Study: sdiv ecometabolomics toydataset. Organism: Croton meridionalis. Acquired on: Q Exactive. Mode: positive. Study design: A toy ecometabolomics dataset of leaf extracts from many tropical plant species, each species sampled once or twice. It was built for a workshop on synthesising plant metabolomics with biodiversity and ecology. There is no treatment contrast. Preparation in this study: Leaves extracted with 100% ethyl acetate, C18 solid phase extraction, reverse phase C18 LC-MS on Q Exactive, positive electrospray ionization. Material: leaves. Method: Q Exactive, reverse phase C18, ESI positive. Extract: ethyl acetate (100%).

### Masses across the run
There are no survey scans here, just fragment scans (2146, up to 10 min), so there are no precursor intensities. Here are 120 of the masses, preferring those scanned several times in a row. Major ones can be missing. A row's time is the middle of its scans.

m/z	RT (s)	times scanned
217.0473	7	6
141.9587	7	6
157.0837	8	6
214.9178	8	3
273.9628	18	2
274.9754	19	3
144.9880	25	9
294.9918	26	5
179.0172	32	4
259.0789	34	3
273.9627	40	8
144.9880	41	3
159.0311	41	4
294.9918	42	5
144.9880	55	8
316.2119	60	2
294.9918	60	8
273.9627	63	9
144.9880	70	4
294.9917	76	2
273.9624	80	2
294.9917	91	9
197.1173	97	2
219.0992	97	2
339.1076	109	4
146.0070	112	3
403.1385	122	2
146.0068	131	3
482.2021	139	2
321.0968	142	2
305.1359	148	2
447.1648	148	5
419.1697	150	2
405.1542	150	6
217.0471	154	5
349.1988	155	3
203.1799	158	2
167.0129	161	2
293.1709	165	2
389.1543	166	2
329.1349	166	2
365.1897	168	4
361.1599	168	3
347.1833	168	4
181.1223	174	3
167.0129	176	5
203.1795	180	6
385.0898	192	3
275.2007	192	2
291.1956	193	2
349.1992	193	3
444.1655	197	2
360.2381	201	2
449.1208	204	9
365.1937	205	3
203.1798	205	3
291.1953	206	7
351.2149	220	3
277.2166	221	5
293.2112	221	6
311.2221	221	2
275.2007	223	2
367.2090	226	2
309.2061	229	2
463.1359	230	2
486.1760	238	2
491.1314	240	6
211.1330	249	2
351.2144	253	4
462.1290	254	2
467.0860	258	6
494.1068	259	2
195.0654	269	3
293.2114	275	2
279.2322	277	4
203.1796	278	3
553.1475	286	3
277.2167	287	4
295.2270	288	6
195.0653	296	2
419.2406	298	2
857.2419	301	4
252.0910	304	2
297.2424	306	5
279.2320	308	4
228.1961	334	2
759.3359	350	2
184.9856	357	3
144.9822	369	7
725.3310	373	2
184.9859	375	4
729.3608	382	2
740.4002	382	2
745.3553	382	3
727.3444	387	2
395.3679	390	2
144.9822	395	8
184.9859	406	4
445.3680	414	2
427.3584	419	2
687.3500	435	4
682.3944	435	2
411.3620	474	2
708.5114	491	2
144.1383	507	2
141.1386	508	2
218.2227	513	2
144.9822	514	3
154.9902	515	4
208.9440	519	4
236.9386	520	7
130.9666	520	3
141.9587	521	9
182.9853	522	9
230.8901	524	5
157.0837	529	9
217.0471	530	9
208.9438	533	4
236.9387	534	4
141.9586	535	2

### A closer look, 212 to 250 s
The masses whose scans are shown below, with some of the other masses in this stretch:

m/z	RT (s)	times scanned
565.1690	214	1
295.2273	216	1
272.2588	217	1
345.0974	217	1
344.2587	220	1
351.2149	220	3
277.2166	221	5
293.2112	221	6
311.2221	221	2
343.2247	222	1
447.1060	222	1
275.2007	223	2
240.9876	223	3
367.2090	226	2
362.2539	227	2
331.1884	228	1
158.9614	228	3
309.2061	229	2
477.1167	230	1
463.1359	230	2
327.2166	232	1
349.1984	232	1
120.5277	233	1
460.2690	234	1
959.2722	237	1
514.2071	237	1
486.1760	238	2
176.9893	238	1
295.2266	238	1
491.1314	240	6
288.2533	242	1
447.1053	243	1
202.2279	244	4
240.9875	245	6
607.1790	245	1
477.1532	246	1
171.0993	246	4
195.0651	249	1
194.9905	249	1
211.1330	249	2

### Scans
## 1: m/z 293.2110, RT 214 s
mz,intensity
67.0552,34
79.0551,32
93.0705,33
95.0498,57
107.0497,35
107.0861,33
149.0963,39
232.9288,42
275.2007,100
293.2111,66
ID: The ion is C18H29O3+. Estimated probability 1.00.
Peak assignments:
  293.2111: precursor
  275.2007: C18H27O2+ loss of H2O
  149.0963: C10H13O+
  107.0861: C8H11+
  107.0497: C7H7O+
  95.0498: C6H7O+
  93.0705: C7H9+
  79.0551: C6H7+
  67.0552: C5H7+

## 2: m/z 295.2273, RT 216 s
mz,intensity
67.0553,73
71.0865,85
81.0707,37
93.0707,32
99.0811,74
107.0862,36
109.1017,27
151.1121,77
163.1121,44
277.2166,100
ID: The ion is C18H31O3+. Estimated probability 1.00.
Peak assignments:
  277.2166: C18H29O2+ loss of H2O
  163.1121: C11H15O+
  151.1121: C10H15O+
  109.1017: C8H13+
  107.0862: C8H11+
  99.0811: C6H11O+
  93.0707: C7H9+
  81.0707: C6H9+
  71.0865: C5H11+
  67.0553: C5H7+

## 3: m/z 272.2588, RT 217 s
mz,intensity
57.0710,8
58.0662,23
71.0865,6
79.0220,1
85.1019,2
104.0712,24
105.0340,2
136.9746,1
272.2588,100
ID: Likely 2-(Dodecyldimethylammonio)acetate, CCCCCCCCCCCC[N+](C)(C)CC(=O)[O-] or a close isomer (C16H33NO2, [M+H]+). Estimated probability 0.82. Class: Carboxylic acids and derivatives.
Peak assignments:
  272.2588: precursor
  104.0712: C4H10NO2+
  85.1019: C6H13+
  71.0865: C5H11+
  58.0662: C3H8N+
  57.0710: C4H9+

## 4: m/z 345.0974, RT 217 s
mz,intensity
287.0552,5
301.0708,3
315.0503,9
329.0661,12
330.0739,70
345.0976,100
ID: [M+H]+ of C18H16O7; best candidate, uncertain: Pachypodol, COc1cc(O)c2c(=O)c(OC)c(-c3ccc(O)c(OC)c3)oc2c1. Estimated probability 0.51. Class: Flavonoids.
Peak assignments:
  345.0976: precursor
  330.0739: C17H14O7+•
  329.0661: C17H13O7+ loss of CH4
  315.0503: C16H11O7+ loss of C2H6
  301.0708: C16H13O6+ loss of C2H4O
  287.0552: C15H11O6+ loss of C3H6O
Ranked candidates for C18H16O7 [M+H]+:
  Pachypodol, COc1cc(O)c2c(=O)c(OC)c(-c3ccc(O)c(OC)c3)oc2c1, p=0.51
  Ayanin, COc1cc(O)c2c(=O)c(OC)c(-c3ccc(OC)c(O)c3)oc2c1, p=0.11
  other, p=0.38

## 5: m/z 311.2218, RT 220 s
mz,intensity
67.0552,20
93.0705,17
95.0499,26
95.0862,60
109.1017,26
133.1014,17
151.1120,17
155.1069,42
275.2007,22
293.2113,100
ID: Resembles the [M+H-H2O]+ spectrum of 8-hydroxy-8-(3-octyloxiran-2-yl)octanoic acid (CCCCCCCCC1OC1C(O)CCCCCCC(=O)O, m/z 297.2424); the precursor differs by +O -H2. 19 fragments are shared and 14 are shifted. That gives C18H31O4+. Treat the relationship as a lead only.
Peak assignments:
  293.2113: C18H29O3+ loss of H2O
  275.2007: C18H27O2+ loss of 2 H2O
  155.1069: C9H15O2+
  151.1120: C10H15O+
  109.1017: C8H13+
  95.0862: C7H11+
  95.0499: C6H7O+
  93.0705: C7H9+
  67.0552: C5H7+

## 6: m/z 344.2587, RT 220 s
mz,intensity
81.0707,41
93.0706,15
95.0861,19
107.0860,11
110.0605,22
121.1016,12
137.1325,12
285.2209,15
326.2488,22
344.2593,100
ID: C22H34NO2+; most likely C22H33NO2 as [M+H]+. No structure assigned. Estimated probability 0.72.
Peak assignments:
  344.2593: precursor
  326.2488: C22H32NO+ loss of H2O
  285.2209: C20H29O+ loss of C2H5NO
  137.1325: C10H17+
  121.1016: C9H13+
  110.0605: C6H8NO+
  107.0860: C8H11+
  95.0861: C7H11+
  93.0706: C7H9+
  81.0707: C6H9+

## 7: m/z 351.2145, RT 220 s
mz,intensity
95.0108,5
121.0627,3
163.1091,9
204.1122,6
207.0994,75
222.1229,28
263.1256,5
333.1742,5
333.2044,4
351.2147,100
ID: C18H32NaO5+; most likely C18H32O5 as [M+Na]+. No structure assigned. Estimated probability 0.94.
Peak assignments:
  351.2147: precursor
  333.2044: C18H30NaO4+ loss of H2O
  263.1256: C13H20NaO4+ loss of C5H12O
  207.0994: C10H16NaO3+
  163.1091: C9H16NaO+
  121.0627: C6H10NaO+
  95.0108: C3H4NaO2+

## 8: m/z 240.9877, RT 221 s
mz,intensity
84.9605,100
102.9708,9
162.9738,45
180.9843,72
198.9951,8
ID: Reads as inorganic or metal-containing ion. Estimated probability 0.80.

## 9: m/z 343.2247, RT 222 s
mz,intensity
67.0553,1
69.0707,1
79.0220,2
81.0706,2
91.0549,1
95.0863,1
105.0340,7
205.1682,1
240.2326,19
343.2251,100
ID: Ranked ion formulas (unconfirmed): C17H31N2O5+ 0.08. Fragments with one fitting formula: 95.0863 C7H11+, 91.0549 C7H7+, 81.0706 C6H9+, 69.0707 C5H9+, 67.0553 C5H7+.

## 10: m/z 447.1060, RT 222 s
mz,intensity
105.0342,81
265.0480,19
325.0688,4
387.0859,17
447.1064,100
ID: Best ion formula, uncertain: C23H20NaO8+. Estimated probability 0.77.
Peak assignments:
  447.1064: precursor
  387.0859: C21H16NaO6+ loss of C2H4O2
  325.0688: C16H14NaO6+
  265.0480: C14H10NaO4+
  105.0342: C7H5O+
Ranked candidates for C23H20O8 [M+Na]+:
  2-O-Acetylzeylenone, CC(=O)OC1C(OC(=O)c2ccccc2)C=CC(=O)C1(O)COC(=O)c1ccccc1, p=0.10
  CC(=O)OC1C(OC(=O)c2ccccc2)C2OC2C2OC12COC(=O)c1ccccc1, p=0.04
  CC(=O)OC1C(COC(=O)c2ccccc2)=CC(=O)C(OC(=O)c2ccccc2)C1O (in silico), p=0.03
  other, p=0.83

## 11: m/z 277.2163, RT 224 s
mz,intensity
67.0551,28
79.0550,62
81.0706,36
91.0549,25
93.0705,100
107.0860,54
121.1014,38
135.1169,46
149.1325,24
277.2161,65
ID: The ion is C18H29O2+. Estimated probability 1.00.
Peak assignments:
  277.2161: precursor
  149.1325: C11H17+
  135.1169: C10H15+
  121.1014: C9H13+
  107.0860: C8H11+
  93.0705: C7H9+
  91.0549: C7H7+
  81.0706: C6H9+
  79.0550: C6H7+
  67.0551: C5H7+

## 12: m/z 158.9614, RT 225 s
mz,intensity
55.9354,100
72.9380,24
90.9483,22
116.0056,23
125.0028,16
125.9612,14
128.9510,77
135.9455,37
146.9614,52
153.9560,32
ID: Reads as salt cluster ion. Estimated probability 0.80.

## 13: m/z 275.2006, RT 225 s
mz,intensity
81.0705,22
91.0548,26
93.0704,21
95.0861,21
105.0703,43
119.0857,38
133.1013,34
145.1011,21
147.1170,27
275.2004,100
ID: The ion is C18H27O2+. Estimated probability 1.00. Class: Fatty Acyls.
Peak assignments:
  275.2004: precursor
  147.1170: C11H15+
  145.1011: C11H13+
  133.1013: C10H13+
  119.0857: C9H11+
  105.0703: C8H9+
  95.0861: C7H11+
  93.0704: C7H9+
  91.0548: C7H7+
  81.0705: C6H9+

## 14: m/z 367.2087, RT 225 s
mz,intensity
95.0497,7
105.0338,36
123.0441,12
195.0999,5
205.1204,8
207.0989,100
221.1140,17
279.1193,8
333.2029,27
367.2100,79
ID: Best ion formula, uncertain: C18H32NaO6+. Estimated probability 0.60.
Peak assignments:
  367.2100: precursor
  207.0989: C10H16NaO3+
  205.1204: C11H18NaO2+
  195.0999: C9H16NaO3+
  123.0441: C7H7O2+
  105.0338: C7H5O+
  95.0497: C6H7O+
Ranked candidates for C18H32O6 [M+Na]+:
  CCCCCC(OO)C1CC(C=CCCCCCCC(=O)O)OO1 (in silico), p=0.14
  other, p=0.86

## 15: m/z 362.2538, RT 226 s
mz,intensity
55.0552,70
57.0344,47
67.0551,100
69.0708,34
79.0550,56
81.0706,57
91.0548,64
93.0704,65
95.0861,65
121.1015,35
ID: C18H36NO6+; most likely C18H32O6 as [M+NH4]+. No structure assigned. Estimated probability 0.79.
Peak assignments:
  121.1015: C9H13+
  95.0861: C7H11+
  93.0704: C7H9+
  91.0548: C7H7+
  81.0706: C6H9+
  79.0550: C6H7+
  69.0708: C5H9+
  67.0551: C5H7+
  57.0344: C3H5O+
  55.0552: C4H7+

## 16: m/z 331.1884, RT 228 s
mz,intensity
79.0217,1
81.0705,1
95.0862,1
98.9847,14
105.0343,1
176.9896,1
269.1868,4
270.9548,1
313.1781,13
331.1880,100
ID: Best ion formula, uncertain: C18H28NaO4+. Estimated probability 0.77.
Peak assignments:
  331.1880: precursor
  313.1781: C18H26NaO3+ loss of H2O
  105.0343: C7H5O+
  95.0862: C7H11+
  81.0705: C6H9+

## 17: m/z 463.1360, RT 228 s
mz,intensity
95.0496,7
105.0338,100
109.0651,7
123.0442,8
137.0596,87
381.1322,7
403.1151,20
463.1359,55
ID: C24H24NaO8+; most likely C24H24O8 as [M+Na]+. No structure assigned. Estimated probability 0.96. Class: Benzene and substituted derivatives.
Peak assignments:
  463.1359: precursor
  403.1151: C22H20NaO6+ loss of C2H4O2
  381.1322: C20H22NaO6+ loss of C4H2O2
  137.0596: C8H9O2+
  123.0442: C7H7O2+
  109.0651: C7H9O+
  105.0338: C7H5O+
  95.0496: C6H7O+
Ranked candidates for C24H24O8 [M+Na]+:
  COC1C=CC(OC(=O)c2ccccc2)C(OC(C)=O)C1(O)COC(=O)c1ccccc1, p=0.19
  Uvaridacol B, COC1C=C(COC(=O)c2ccccc2)C(OC(C)=O)C(OC(=O)c2ccccc2)C1O, p=0.15
  COC1C=C(COC(=O)c2ccccc2)C(O)C(OC(=O)c2ccccc2)C1OC(C)=O (in silico), p=0.03
  other, p=0.63

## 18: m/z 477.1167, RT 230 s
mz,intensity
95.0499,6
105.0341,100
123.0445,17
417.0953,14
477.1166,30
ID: Ranked ion formulas (unconfirmed): C19H26O12P+ 0.35; C24H22NaO9+ 0.23. Mass differences fit C2H4O2 to 417.0953. Fragments with one fitting formula: 123.0445 C7H7O2+, 95.0499 C6H7O+.

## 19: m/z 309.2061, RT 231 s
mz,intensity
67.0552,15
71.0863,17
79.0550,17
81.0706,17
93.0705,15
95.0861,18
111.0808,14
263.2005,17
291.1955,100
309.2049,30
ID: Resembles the [M+H-2H2O]+ spectrum of FA 18:2;O3 (m/z 293.2111); the precursor differs by +O. (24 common, 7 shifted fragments) That gives C18H29O4+. The formula is firmer than the structure.
Peak assignments:
  309.2049: precursor
  291.1955: C18H27O3+ loss of H2O
  263.2005: C17H27O2+ loss of CH2O2
  111.0808: C7H11O+
  95.0861: C7H11+
  93.0705: C7H9+
  81.0706: C6H9+
  79.0550: C6H7+
  67.0552: C5H7+

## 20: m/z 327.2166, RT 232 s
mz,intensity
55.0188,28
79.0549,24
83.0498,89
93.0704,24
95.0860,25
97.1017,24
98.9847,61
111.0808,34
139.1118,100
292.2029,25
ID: Best ion formula, uncertain: C18H31O5+. Estimated probability 0.84.
Peak assignments:
  292.2029: C18H28O3+•
  139.1118: C9H15O+
  111.0808: C7H11O+
  97.1017: C7H13+
  95.0860: C7H11+
  93.0704: C7H9+
  83.0498: C5H7O+
  79.0549: C6H7+
  55.0188: C3H3O+

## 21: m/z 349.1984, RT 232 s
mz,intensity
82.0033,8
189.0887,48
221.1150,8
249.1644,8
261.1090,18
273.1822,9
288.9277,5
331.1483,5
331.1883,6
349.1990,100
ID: C18H30NaO5+; most likely C18H30O5 as [M+Na]+. No structure assigned. This scan alone may not settle the call. Estimated probability 0.85.
Peak assignments:
  349.1990: precursor
  331.1883: C18H28NaO4+ loss of H2O
  273.1822: C16H26NaO2+ loss of C2H4O3
  221.1150: C11H18NaO3+
  189.0887: C10H14NaO2+

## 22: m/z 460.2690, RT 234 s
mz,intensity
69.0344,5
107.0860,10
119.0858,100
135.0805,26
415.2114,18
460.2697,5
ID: Best ion formula, uncertain: C26H38NO6+. This scan alone may not settle the call. Estimated probability 0.78.
Peak assignments:
  460.2697: precursor
  415.2114: C24H31O6+ loss of C2H7N
  135.0805: C9H11O+
  119.0858: C9H11+
  107.0860: C8H11+
  69.0344: C4H5O+

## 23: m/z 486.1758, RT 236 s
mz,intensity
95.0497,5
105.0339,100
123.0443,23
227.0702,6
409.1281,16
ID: C25H28NO9+; most likely C25H24O9 as [M+NH4]+. No structure assigned. Estimated probability 0.98. Class: Carboxylic acids and derivatives.
Peak assignments:
  409.1281: C23H21O7+ loss of C2H7NO2
  227.0702: C14H11O3+
  123.0443: C7H7O2+
  105.0339: C7H5O+
  95.0497: C6H7O+

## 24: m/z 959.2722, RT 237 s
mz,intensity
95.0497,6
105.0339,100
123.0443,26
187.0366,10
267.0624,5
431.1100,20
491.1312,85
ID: Comes out with scan 23, and together they fit one molecule, C25H24O9, as [M+NH4]+ there and [2M+Na]+ here. The ion is then C50H48NaO18+.
Peak assignments:
  267.0624: C14H12NaO4+
  187.0366: C9H8NaO3+
  123.0443: C7H7O2+
  105.0339: C7H5O+
  95.0497: C6H7O+

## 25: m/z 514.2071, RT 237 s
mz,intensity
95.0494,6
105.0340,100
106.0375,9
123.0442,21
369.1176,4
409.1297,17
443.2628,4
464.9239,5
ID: Ranked ion formulas (unconfirmed): C27H32NO9+ 0.73. If C27H32NO9+: assigned product ions: 409.1297 C23H21O7+, 369.1176 C17H21O9+, 123.0442 C7H7O2+, 105.0340 C7H5O+, 95.0494 C6H7O+.

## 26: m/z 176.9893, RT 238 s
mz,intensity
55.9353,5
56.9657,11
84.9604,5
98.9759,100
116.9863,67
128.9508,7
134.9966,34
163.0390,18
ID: Reads as inorganic or metal-containing ion. Estimated probability 0.80.

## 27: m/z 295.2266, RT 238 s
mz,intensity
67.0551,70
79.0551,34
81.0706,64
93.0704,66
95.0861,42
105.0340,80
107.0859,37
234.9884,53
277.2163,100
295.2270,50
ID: The ion is C18H31O3+. Estimated probability 1.00.
Peak assignments:
  295.2270: precursor
  277.2163: C18H29O2+ loss of H2O
  107.0859: C8H11+
  105.0340: C7H5O+
  95.0861: C7H11+
  93.0704: C7H9+
  81.0706: C6H9+
  79.0551: C6H7+
  67.0551: C5H7+

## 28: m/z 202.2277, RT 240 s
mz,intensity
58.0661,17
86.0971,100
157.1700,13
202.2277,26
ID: The ion is C11H28N3+. Estimated probability 1.00. Class: Organonitrogen compounds.
Peak assignments:
  202.2277: precursor
  157.1700: C9H21N2+ loss of C2H7N
  86.0971: C5H12N+
  58.0661: C3H8N+
Ranked candidates for C11H27N3 [M+H]+:
  2,6,10-Trimethyl-2,6,10-triazaundecane, CN(C)CCCN(C)CCCN(C)C, p=0.51
  other, p=0.49

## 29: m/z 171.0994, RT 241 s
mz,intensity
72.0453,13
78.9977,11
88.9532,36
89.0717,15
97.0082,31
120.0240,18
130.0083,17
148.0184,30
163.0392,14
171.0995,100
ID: Unassigned.

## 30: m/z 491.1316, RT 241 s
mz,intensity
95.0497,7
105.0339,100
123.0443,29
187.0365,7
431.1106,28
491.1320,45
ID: Comes out with scan 23, and the two masses fit one molecule, C25H24O9, as [M+NH4]+ there and [M+Na]+ here. That would make the ion C25H24NaO9+.
Peak assignments:
  491.1320: precursor
  431.1106: C23H20NaO7+ loss of C2H4O2
  187.0365: C9H8NaO3+
  123.0443: C7H7O2+
  105.0339: C7H5O+
  95.0497: C6H7O+
Ranked candidates for C25H24O9 [M+Na]+:
  cleistenediol F, CC(=O)OC1C=CC(OC(=O)c2ccccc2)C(O)(COC(=O)c2ccccc2)C1OC(C)=O, p=0.11
  CC(=O)OCC1(O)C(OC(C)=O)C=CC(OC(=O)c2ccccc2)C1OC(=O)c1ccccc1, p=0.09
  CC(=O)OC1C=CC(OC(=O)c2ccccc2)C(OC(C)=O)C1(O)COC(=O)c1ccccc1, p=0.06
  CC(=O)OC1C=C(COC(=O)c2ccccc2)C(OC(C)=O)C(OC(=O)c2ccccc2)C1O (in silico), p=0.05
  other, p=0.69

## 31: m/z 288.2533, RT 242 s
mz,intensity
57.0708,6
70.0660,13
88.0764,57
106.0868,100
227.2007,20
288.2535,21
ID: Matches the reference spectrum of Lauryl diethanolamide. Formula C16H33NO3, ion [M+H]+, structure CCCCCCCCCCCC(=O)N(CCO)CCO. Branching and double-bond position are not determined by this spectrum. Belongs to Lipids and lipid-like molecules / Fatty Acyls.
Peak assignments:
  288.2535: precursor
  227.2007: C14H27O2+ loss of C2H7NO
  106.0868: C4H12NO2+
  88.0764: C4H10NO+
  70.0660: C4H8N+
  57.0708: C4H9+

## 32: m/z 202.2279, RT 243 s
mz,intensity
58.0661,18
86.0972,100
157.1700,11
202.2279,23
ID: The ion is C11H28N3+. Estimated probability 1.00. Class: Organonitrogen compounds.
Peak assignments:
  202.2279: precursor
  157.1700: C9H21N2+ loss of C2H7N
  86.0972: C5H12N+
  58.0661: C3H8N+
Ranked candidates for C11H27N3 [M+H]+:
  2,6,10-Trimethyl-2,6,10-triazaundecane, CN(C)CCCN(C)CCCN(C)C, p=0.51
  other, p=0.49

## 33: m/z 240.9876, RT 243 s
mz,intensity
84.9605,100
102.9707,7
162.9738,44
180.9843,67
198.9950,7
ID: Reads as inorganic or metal-containing ion. Estimated probability 0.80.

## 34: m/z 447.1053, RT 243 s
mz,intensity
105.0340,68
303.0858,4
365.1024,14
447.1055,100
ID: Best ion formula, uncertain: C23H20NaO8+. Estimated probability 0.67.
Peak assignments:
  447.1055: precursor
  105.0340: C7H5O+
Ranked candidates for C23H20O8 [M+Na]+:
  2-O-Acetylzeylenone, CC(=O)OC1C(OC(=O)c2ccccc2)C=CC(=O)C1(O)COC(=O)c1ccccc1, p=0.05
  CC(=O)OC1C(COC(=O)c2ccccc2)=CC(=O)C(O)C1OC(=O)c1ccccc1 (in silico), p=0.04
  CC(=O)OC1C(OC(=O)c2ccccc2)C2OC2C2OC12COC(=O)c1ccccc1, p=0.03
  other, p=0.88

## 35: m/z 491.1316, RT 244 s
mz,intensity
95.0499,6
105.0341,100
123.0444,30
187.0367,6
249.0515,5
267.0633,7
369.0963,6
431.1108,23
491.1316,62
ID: Appears at about the same time as scan 23, and together they fit one molecule, C25H24O9, as [M+NH4]+ there and [M+Na]+ here. So this ion is probably C25H24NaO9+.
Peak assignments:
  491.1316: precursor
  431.1108: C23H20NaO7+ loss of C2H4O2
  267.0633: C14H12NaO4+
  187.0367: C9H8NaO3+
  123.0444: C7H7O2+
  105.0341: C7H5O+
  95.0499: C6H7O+
Ranked candidates for C25H24O9 [M+Na]+:
  cleistenediol F, CC(=O)OC1C=CC(OC(=O)c2ccccc2)C(O)(COC(=O)c2ccccc2)C1OC(C)=O, p=0.11
  CC(=O)OCC1(O)C(OC(C)=O)C=CC(OC(=O)c2ccccc2)C1OC(=O)c1ccccc1, p=0.09
  CC(=O)OC1C=CC(OC(=O)c2ccccc2)C(OC(C)=O)C1(O)COC(=O)c1ccccc1, p=0.06
  CC(=O)OC1C=C(COC(=O)c2ccccc2)C(OC(C)=O)C(OC(=O)c2ccccc2)C1O (in silico), p=0.05
  other, p=0.69

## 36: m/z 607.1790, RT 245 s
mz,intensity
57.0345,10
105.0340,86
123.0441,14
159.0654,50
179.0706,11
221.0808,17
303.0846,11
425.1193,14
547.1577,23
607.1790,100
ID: Best ion formula, uncertain: C30H32NaO12+. Estimated probability 0.57.
Peak assignments:
  607.1790: precursor
  547.1577: C28H28NaO10+ loss of C2H4O2
  303.0846: C14H16NaO6+
  221.0808: C12H13O4+
  179.0706: C10H11O3+
  159.0654: C7H11O4+
  123.0441: C7H7O2+
  105.0340: C7H5O+
  57.0345: C3H5O+
Ranked candidates for C30H32O12 [M+Na]+:
  benzoylpaeoniflorin, CC12CC3(O)OC(O1)C1(COC(=O)c4ccccc4)C3CC21OC1OC(COC(=O)c2ccccc2)C(O)C(O)C1O, p=0.10
  2'-O-Benzoylpaeoniflorin, CC12CC3(O)OC(O1)C1(COC(=O)c4ccccc4)C3CC21OC1OC(CO)C(O)C(O)C1OC(=O)c1ccccc1, p=0.05
  other, p=0.85

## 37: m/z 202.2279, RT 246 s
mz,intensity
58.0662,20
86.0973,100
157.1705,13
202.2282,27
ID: The ion is C11H28N3+. Estimated probability 1.00. Class: Organonitrogen compounds.
Peak assignments:
  202.2282: precursor
  157.1705: C9H21N2+ loss of C2H7N
  86.0973: C5H12N+
  58.0662: C3H8N+
Ranked candidates for C11H27N3 [M+H]+:
  2,6,10-Trimethyl-2,6,10-triazaundecane, CN(C)CCCN(C)CCCN(C)C, p=0.51
  other, p=0.49

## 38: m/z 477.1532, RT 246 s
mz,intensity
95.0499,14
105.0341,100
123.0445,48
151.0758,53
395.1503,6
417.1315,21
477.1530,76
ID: Best ion formula, uncertain: C25H26NaO8+. Estimated probability 0.76.
Peak assignments:
  477.1530: precursor
  417.1315: C23H22NaO6+ loss of C2H4O2
  395.1503: C23H23O6+ loss of C2H3NaO2
  151.0758: C9H11O2+
  123.0445: C7H7O2+
  105.0341: C7H5O+
  95.0499: C6H7O+
Ranked candidates for C25H26O8 [M+Na]+:
  CCOC1C=C(COC(=O)c2ccccc2)C(OC(C)=O)C(OC(=O)c2ccccc2)C1O, p=0.10
  CCOC1C=CC(OC(=O)c2ccccc2)C(OC(C)=O)C1(O)COC(=O)c1ccccc1, p=0.09
  other, p=0.81

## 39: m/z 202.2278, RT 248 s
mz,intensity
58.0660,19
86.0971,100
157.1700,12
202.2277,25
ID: The ion is C11H28N3+. Estimated probability 1.00. Class: Organonitrogen compounds.
Peak assignments:
  202.2277: precursor
  157.1700: C9H21N2+ loss of C2H7N
  86.0971: C5H12N+
  58.0660: C3H8N+
Ranked candidates for C11H27N3 [M+H]+:
  2,6,10-Trimethyl-2,6,10-triazaundecane, CN(C)CCCN(C)CCCN(C)C, p=0.51
  other, p=0.49

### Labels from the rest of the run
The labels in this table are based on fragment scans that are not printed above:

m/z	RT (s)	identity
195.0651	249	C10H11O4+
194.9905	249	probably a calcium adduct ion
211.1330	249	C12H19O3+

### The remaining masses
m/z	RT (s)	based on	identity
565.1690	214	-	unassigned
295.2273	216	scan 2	C18H31O3+
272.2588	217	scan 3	likely 2-(Dodecyldimethylammonio)acetate or an isomer, C16H33NO2 [M+H]+, usually a lab contaminant
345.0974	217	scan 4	tentatively Pachypodol, C18H16O7 [M+H]+
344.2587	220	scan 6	probably C22H33NO2 [M+H]+
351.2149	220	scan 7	probably C18H32O5 [M+Na]+
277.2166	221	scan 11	C18H29O2+
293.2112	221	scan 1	C18H29O3+
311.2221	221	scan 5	C18H31O4+
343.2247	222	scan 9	unassigned
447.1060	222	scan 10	tentatively C23H20NaO8+
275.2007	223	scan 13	C18H27O2+
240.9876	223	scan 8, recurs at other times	probably an inorganic or metal-containing ion (perhaps background, or a peak's tail)
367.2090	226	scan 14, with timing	probably [M+Na]+ of the molecule that gives 362.2539 (C18H32O6)
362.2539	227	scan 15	probably C18H32O6 [M+NH4]+
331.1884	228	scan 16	tentatively C18H28NaO4+
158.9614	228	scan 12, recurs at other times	probably a salt cluster ion (perhaps background, or a peak's tail)
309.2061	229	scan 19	C18H29O4+
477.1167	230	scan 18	unassigned
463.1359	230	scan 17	probably C24H24O8 [M+Na]+
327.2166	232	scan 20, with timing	probably [M+H]+ of the molecule that gives 349.1984 (C18H30O5)
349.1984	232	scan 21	probably C18H30O5 [M+Na]+
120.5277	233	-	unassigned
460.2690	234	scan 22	tentatively C26H38NO6+
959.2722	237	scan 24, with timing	probably [2M+Na]+ of the molecule that gives 486.1760 (C25H24O9)
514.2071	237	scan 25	unassigned
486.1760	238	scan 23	probably C25H24O9 [M+NH4]+
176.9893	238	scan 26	probably an inorganic or metal-containing ion
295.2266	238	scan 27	C18H31O3+
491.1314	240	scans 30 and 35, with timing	probably [M+Na]+ of the molecule that gives 486.1760 (C25H24O9)
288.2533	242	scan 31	putatively Lauryl diethanolamide or an isomer, C16H33NO3 [M+H]+, usually a lab contaminant
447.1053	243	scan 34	tentatively C23H20NaO8+
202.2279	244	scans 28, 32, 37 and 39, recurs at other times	C11H28N3+ (perhaps background, or a peak's tail)
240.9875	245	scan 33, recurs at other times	probably an inorganic or metal-containing ion (perhaps background, or a peak's tail)
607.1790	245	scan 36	tentatively C30H32NaO12+
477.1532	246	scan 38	tentatively C25H26NaO8+
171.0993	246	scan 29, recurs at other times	unassigned (perhaps background, or a peak's tail)

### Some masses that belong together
- At 227 s, 2 masses probably come from one molecule, C18H32O6: 362.2539 [M+NH4]+ and 367.2090 [M+Na]+.
- At 232 s, 2 masses probably come from one molecule, C18H30O5: 349.1984 [M+Na]+ and 327.2166 [M+H]+.
- At 238 s, 3 masses probably come from one molecule, C25H24O9: 486.1760 [M+NH4]+, 491.1314 [M+Na]+ and 959.2722 [2M+Na]+.